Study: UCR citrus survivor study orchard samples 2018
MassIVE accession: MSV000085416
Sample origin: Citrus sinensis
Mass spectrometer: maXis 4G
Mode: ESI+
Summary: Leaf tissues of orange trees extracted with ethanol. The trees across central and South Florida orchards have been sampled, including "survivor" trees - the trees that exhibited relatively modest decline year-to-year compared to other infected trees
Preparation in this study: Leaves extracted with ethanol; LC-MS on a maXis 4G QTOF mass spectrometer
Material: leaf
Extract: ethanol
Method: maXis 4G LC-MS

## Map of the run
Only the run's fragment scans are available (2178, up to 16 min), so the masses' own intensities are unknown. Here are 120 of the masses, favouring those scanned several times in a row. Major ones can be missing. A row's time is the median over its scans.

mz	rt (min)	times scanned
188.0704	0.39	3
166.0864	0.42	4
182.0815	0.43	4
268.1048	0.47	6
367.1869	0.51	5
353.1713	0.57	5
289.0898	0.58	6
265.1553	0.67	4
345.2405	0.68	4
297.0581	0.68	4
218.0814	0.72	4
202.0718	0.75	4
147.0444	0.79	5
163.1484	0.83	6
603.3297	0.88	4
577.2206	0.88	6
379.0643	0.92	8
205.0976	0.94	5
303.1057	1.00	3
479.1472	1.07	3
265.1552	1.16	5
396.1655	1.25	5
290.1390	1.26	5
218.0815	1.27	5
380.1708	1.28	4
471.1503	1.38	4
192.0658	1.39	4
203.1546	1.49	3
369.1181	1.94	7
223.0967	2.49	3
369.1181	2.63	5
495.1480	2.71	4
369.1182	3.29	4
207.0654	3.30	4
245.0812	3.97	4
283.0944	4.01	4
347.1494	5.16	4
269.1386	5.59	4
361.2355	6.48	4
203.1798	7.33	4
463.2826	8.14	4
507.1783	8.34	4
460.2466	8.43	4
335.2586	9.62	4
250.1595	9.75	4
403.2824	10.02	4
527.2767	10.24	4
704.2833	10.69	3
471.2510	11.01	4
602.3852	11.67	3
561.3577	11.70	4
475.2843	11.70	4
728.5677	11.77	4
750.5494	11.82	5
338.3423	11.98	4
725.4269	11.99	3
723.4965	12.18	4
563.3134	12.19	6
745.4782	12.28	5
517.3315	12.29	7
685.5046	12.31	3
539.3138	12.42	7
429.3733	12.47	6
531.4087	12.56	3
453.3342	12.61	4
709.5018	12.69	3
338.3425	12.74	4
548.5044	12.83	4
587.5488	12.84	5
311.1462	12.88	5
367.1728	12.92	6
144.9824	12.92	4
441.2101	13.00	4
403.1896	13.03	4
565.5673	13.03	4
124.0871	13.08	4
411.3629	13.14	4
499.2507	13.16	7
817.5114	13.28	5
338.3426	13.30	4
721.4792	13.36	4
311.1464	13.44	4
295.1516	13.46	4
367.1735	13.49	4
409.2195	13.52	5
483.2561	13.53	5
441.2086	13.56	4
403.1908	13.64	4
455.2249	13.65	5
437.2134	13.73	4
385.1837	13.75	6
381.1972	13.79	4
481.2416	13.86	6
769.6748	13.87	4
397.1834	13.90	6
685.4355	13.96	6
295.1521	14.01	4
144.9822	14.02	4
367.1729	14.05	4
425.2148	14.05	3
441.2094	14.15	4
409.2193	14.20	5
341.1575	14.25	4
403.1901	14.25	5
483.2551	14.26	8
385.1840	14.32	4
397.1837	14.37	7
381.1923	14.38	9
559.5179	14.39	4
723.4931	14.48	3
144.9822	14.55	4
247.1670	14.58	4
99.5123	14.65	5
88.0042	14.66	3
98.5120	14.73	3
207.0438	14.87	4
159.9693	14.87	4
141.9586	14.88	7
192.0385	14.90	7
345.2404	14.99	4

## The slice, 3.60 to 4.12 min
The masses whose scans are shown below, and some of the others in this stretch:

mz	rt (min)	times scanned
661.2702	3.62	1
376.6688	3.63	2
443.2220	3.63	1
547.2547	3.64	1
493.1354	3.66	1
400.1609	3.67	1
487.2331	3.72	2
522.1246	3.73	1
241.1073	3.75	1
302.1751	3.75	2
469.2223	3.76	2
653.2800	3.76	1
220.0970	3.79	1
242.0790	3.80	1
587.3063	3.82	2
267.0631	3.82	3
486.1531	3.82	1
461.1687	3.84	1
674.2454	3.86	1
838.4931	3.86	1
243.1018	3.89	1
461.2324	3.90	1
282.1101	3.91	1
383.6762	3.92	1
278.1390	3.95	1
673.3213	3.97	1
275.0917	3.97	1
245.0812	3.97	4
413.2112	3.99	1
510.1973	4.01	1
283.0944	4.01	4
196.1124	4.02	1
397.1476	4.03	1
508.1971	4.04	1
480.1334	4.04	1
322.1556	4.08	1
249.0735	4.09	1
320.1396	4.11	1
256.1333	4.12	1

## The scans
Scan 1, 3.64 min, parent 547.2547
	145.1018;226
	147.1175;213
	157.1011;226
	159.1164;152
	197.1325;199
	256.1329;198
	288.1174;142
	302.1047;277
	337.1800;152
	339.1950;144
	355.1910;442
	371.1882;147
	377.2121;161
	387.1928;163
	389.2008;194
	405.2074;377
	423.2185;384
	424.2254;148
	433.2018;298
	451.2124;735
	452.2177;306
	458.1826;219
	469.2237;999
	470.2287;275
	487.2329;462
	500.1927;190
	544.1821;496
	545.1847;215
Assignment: Composition C29H39O10+; not identified further.
Peak assignments: 145.1018 C11H13+; 147.1175 C11H15+; 157.1011 C12H13+; 159.1164 C12H15+; 197.1325 C15H17+; 337.1800 C22H25O3+; 339.1950 C22H27O3+; 355.1910 C22H27O4+; 377.2121 C25H29O3+; 405.2074 C26H29O4+; 424.2254 C26H32O5+•; 433.2018 C27H29O5+; 451.2124 C27H31O6+; 469.2237 C27H33O7+ (loss of C2H6O3); 487.2329 C27H35O8+ (loss of C2H4O2)

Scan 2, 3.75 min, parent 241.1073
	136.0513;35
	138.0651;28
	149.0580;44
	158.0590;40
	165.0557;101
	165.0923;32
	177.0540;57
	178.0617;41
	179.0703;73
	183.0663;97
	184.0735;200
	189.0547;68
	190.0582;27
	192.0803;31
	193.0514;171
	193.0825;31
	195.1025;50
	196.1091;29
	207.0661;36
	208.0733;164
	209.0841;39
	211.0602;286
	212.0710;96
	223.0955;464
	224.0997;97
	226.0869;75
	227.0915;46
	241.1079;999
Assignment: Neutral losses: H2O to 223.0955, CH2O2 to 195.1025. Candidate ion formulas, none certain: C12H17O5+ 0.87. Top candidate: [M+H]+ of C12H16O5. Assuming C12H17O5+: peaks explained: 227.0915 C11H15O5+, 211.0602 C10H11O5+, 207.0661 C11H11O4+, 195.1025 C11H15O3+, 189.0547 C11H9O3+, 179.0703 C10H11O3+, 177.0540 C10H9O3+. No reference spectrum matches.

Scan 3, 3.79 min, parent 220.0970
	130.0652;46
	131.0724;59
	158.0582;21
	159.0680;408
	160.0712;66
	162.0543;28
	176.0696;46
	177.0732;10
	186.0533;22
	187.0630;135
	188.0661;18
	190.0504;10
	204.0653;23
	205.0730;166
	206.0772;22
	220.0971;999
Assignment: Composition C12H14NO3+; not identified further.
Peak assignments: 130.0652 C9H8N+ (loss of C3H6O3); 131.0724 C9H9N+•; 159.0680 C10H9NO+•; 162.0543 C9H8NO2+ (loss of C3H6O); 176.0696 C10H10NO2+ (loss of C2H4O); 187.0630 C11H9NO2+•; 204.0653 C11H10NO3+ (loss of CH4); 205.0730 C11H11NO3+•; 220.0971 C12H14NO3+ precursor

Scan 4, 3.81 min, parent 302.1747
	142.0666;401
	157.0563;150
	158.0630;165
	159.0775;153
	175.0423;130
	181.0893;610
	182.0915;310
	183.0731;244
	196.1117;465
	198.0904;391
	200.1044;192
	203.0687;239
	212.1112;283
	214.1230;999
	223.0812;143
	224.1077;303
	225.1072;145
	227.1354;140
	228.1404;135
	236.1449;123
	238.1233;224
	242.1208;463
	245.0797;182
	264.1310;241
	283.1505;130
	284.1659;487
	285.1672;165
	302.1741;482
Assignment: Best ion formula, uncertain: C18H24NO3+.

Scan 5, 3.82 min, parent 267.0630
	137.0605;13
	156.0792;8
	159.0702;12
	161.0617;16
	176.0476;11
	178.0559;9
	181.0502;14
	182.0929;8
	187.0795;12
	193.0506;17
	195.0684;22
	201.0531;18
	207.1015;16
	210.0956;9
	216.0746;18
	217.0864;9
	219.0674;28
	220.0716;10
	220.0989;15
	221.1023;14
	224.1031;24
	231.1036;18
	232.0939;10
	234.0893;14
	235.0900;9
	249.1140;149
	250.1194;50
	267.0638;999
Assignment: Composition C14H12NaO4+; not identified further. This ion alone may not settle the call.

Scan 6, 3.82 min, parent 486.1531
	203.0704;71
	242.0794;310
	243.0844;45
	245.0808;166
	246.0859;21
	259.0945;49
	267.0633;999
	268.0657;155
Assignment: Best ion formula, uncertain: C26H25NNaO7+.
Peak assignments: 203.0704 C12H11O3+; 242.0794 C12H13NNaO3+; 245.0808 C14H13O4+; 259.0945 C13H16NaO4+; 267.0633 C14H12NaO4+

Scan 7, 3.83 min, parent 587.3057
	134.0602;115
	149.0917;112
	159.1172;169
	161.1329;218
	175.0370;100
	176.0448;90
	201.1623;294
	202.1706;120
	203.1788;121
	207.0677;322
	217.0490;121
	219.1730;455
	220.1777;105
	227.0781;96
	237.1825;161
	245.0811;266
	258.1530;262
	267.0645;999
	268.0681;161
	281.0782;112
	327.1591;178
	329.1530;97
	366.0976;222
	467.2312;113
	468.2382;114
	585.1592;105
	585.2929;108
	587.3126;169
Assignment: Best ion formula, uncertain: C29H47O12+. This scan alone may not settle the call.

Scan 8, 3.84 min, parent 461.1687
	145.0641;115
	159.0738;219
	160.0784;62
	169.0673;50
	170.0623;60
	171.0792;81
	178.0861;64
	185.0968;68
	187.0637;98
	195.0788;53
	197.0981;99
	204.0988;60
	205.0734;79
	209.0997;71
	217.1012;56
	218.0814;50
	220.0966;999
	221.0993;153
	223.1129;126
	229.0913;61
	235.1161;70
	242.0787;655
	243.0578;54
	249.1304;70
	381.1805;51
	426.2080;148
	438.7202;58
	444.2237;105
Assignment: Best ion formula, uncertain: C24H26N2NaO6+.
Peak assignments: 145.0641 C10H9O+; 159.0738 C4H12N2NaO3+; 178.0861 C10H12NO2+; 185.0968 C13H13O+; 195.0788 C12H12NaO+; 204.0988 C10H15NNaO2+; 205.0734 C12H10N2Na+; 217.1012 C17H13+; 218.0814 C12H12NO3+; 220.0966 C12H14NO3+; 242.0787 C12H13NNaO3+; 243.0578 C7H12N2NaO6+; 381.1805 C22H25N2O4+ (loss of C2HNaO2)

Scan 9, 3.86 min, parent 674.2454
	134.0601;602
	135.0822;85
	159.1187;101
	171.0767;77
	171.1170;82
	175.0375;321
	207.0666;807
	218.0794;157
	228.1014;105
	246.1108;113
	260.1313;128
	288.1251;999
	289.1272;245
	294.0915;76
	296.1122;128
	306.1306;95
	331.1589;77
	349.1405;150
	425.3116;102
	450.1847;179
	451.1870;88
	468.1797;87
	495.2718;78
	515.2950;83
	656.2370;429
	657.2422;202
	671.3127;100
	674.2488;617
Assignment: Formula only (level 4): C31H41BrFN7O4, [M+H]+.
Peak assignments: 134.0601 C8H8NO+; 135.0822 C6H12FO2+; 159.1187 C9H16FO+; 207.0666 C12H7N4+; 228.1014 C14H14NO2+; 246.1108 C7H13FN7O2+; 260.1313 C13H15FN5+; 296.1122 C11H24BrFN3+; 306.1306 C12H16N7O3+; 468.1797 C22H23FN7O4+; 495.2718 C26H35N6O4+; 656.2370 C31H40BrFN7O3+ (loss of H2O); 674.2488 C31H42BrFN7O4+ precursor

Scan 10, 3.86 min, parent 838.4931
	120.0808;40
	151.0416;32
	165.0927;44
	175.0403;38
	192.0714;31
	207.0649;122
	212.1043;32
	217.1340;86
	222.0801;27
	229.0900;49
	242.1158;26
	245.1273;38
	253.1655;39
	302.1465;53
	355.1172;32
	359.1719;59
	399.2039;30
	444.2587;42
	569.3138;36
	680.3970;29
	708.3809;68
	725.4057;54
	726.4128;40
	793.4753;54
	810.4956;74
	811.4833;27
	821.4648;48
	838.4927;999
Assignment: Neutral losses: NH3 to 821.4648, HCN to 811.4833, CO to 810.4956. By mass alone: 120.0808 C8H10N+. No formula scored well. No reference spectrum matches.

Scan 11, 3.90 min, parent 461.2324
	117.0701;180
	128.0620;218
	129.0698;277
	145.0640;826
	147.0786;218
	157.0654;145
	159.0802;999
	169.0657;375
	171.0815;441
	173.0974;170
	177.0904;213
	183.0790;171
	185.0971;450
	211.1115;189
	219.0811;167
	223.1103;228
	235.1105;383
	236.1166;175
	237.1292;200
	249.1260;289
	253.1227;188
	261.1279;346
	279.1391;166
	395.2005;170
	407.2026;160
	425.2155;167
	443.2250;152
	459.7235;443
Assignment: By mass alone: 129.0698 C10H9+, 117.0701 C9H9+. No formula scored well. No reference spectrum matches.

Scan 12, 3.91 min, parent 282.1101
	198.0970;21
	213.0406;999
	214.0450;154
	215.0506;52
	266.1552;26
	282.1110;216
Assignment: C15H17NNaO3+; most likely C15H17NO3 as [M+Na]+. No structure assigned.
Ranked candidates for C15H17NO3 [M+Na]+: 3-hydroxy-1-methyl-4-(3-methylbut-2-enoxy)quinolin-2-one, CC(C)=CCOc1c(O)c(=O)n(C)c2ccccc12, p=0.07; CC(C)=CCOc1cccc2c(O)cc(=O)n(C)c12 (in silico), p=0.05; CC(C)=CCOc1c(O)c2ccccc2n(C)c1=O (in silico), p=0.04; none of these, p=0.84
Peak assignments: 213.0406 C10H8NNaO3+•; 282.1110 C15H17NNaO3+ precursor

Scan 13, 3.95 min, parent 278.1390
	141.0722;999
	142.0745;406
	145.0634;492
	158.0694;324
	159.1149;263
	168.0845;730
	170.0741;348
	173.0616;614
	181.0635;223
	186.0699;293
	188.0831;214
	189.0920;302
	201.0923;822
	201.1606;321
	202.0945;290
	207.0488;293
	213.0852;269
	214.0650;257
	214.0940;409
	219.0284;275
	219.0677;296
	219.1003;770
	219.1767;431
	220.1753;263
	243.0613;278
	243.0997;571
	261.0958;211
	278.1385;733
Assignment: Best ion formula, uncertain: C15H20NO4+. Much of the strong signal is not assigned to this ion.

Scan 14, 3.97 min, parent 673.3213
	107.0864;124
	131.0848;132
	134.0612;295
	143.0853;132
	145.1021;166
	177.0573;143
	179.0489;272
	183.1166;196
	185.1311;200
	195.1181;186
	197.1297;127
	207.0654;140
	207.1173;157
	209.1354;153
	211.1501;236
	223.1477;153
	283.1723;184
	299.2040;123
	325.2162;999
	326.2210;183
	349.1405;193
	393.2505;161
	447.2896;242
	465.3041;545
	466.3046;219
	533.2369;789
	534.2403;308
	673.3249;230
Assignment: By mass alone: 143.0853 C11H11+. No formula scored well. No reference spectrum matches.

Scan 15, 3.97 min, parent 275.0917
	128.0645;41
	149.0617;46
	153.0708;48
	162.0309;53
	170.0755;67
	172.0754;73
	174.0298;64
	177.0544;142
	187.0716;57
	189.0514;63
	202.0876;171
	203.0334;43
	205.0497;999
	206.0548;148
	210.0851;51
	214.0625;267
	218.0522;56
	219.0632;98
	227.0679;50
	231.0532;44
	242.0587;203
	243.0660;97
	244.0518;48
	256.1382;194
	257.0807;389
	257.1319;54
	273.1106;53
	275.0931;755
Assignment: Neutral losses: H2O to 257.0807. Candidate ion formulas, none certain: C15H15O5+ 0.97. Top candidate: [M+H]+ of C15H14O5. Assuming C15H15O5+: fragment formulas: 257.0807 C15H13O4+, 243.0660 C14H11O4+, 205.0497 C11H9O4+, 203.0334 C11H7O4+, 177.0544 C10H9O3+, 153.0708 C12H9+. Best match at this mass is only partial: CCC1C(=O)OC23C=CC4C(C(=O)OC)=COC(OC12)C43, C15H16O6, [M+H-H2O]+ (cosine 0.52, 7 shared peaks).

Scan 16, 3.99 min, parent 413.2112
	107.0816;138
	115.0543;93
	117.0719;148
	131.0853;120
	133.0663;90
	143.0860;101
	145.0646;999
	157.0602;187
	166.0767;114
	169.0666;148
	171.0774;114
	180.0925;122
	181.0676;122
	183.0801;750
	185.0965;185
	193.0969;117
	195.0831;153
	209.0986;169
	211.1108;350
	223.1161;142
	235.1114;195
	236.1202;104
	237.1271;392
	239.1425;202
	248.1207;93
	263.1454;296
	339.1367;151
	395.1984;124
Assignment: Best ion formula, uncertain: C28H29O3+.
Peak assignments: 115.0543 C9H7+; 131.0853 C10H11+; 143.0860 C11H11+; 145.0646 C10H9O+; 166.0767 C13H10+•; 180.0925 C14H12+•; 183.0801 C13H11O+; 185.0965 C13H13O+; 211.1108 C15H15O+; 235.1114 C17H15O+; 236.1202 C17H16O+•; 237.1271 C17H17O+; 239.1425 C17H19O+; 339.1367 C24H19O2+ (loss of C4H10O)

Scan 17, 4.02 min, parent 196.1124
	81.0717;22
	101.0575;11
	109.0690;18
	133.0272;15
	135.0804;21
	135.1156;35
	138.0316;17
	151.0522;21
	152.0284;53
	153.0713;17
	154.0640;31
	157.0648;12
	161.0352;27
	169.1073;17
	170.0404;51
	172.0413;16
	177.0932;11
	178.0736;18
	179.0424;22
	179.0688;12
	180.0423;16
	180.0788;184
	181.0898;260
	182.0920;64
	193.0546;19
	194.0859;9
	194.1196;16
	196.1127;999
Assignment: Composition C14H14N+; not identified further. This scan alone may not settle the call.

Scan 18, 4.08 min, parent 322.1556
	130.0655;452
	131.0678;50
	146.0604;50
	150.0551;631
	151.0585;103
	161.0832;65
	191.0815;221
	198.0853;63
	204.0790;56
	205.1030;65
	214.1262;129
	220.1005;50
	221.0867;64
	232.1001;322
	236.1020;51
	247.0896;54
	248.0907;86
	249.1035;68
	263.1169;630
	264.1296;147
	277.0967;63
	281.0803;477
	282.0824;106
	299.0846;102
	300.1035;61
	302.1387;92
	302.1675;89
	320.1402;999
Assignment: C19H20N3O2+; most likely C19H19N3O2 as [M+H]+. No structure assigned.
Peak assignments: 130.0655 C9H8N+; 146.0604 C9H8NO+; 150.0551 C8H8NO2+; 191.0815 C10H11N2O2+; 232.1001 C16H12N2+•; 263.1169 C17H15N2O+ (loss of C2H5NO); 277.0967 C17H13N2O2+ (loss of C2H7N)

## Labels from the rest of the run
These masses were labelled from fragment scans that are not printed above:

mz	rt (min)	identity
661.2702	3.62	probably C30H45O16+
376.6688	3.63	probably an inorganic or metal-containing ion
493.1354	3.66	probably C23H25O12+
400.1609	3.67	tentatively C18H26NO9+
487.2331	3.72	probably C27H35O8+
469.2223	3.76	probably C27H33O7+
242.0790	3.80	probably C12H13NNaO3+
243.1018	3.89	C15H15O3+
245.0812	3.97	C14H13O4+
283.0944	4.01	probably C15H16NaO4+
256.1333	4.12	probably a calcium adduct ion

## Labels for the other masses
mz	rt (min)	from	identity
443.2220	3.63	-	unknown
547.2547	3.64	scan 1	C29H39O10+
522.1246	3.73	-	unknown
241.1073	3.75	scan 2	unknown
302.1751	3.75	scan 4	tentatively C18H24NO3+
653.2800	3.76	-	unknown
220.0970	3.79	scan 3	C12H14NO3+
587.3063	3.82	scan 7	tentatively C29H47O12+
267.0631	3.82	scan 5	probably C14H12NaO4+
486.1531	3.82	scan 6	tentatively C26H25NNaO7+
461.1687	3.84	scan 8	tentatively C24H26N2NaO6+
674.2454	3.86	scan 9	probably C31H41BrFN7O4 [M+H]+
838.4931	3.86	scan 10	unknown
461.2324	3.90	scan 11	unknown
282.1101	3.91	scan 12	probably C15H17NO3 [M+Na]+
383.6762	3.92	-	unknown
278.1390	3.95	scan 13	tentatively C15H20NO4+ (the spectrum may be mixed)
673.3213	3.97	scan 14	unknown
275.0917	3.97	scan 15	unknown
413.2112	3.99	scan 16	tentatively C28H29O3+
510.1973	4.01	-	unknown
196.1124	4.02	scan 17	probably C14H14N+
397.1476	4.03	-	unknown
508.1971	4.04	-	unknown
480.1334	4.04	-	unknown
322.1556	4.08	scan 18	probably C19H19N3O2 [M+H]+
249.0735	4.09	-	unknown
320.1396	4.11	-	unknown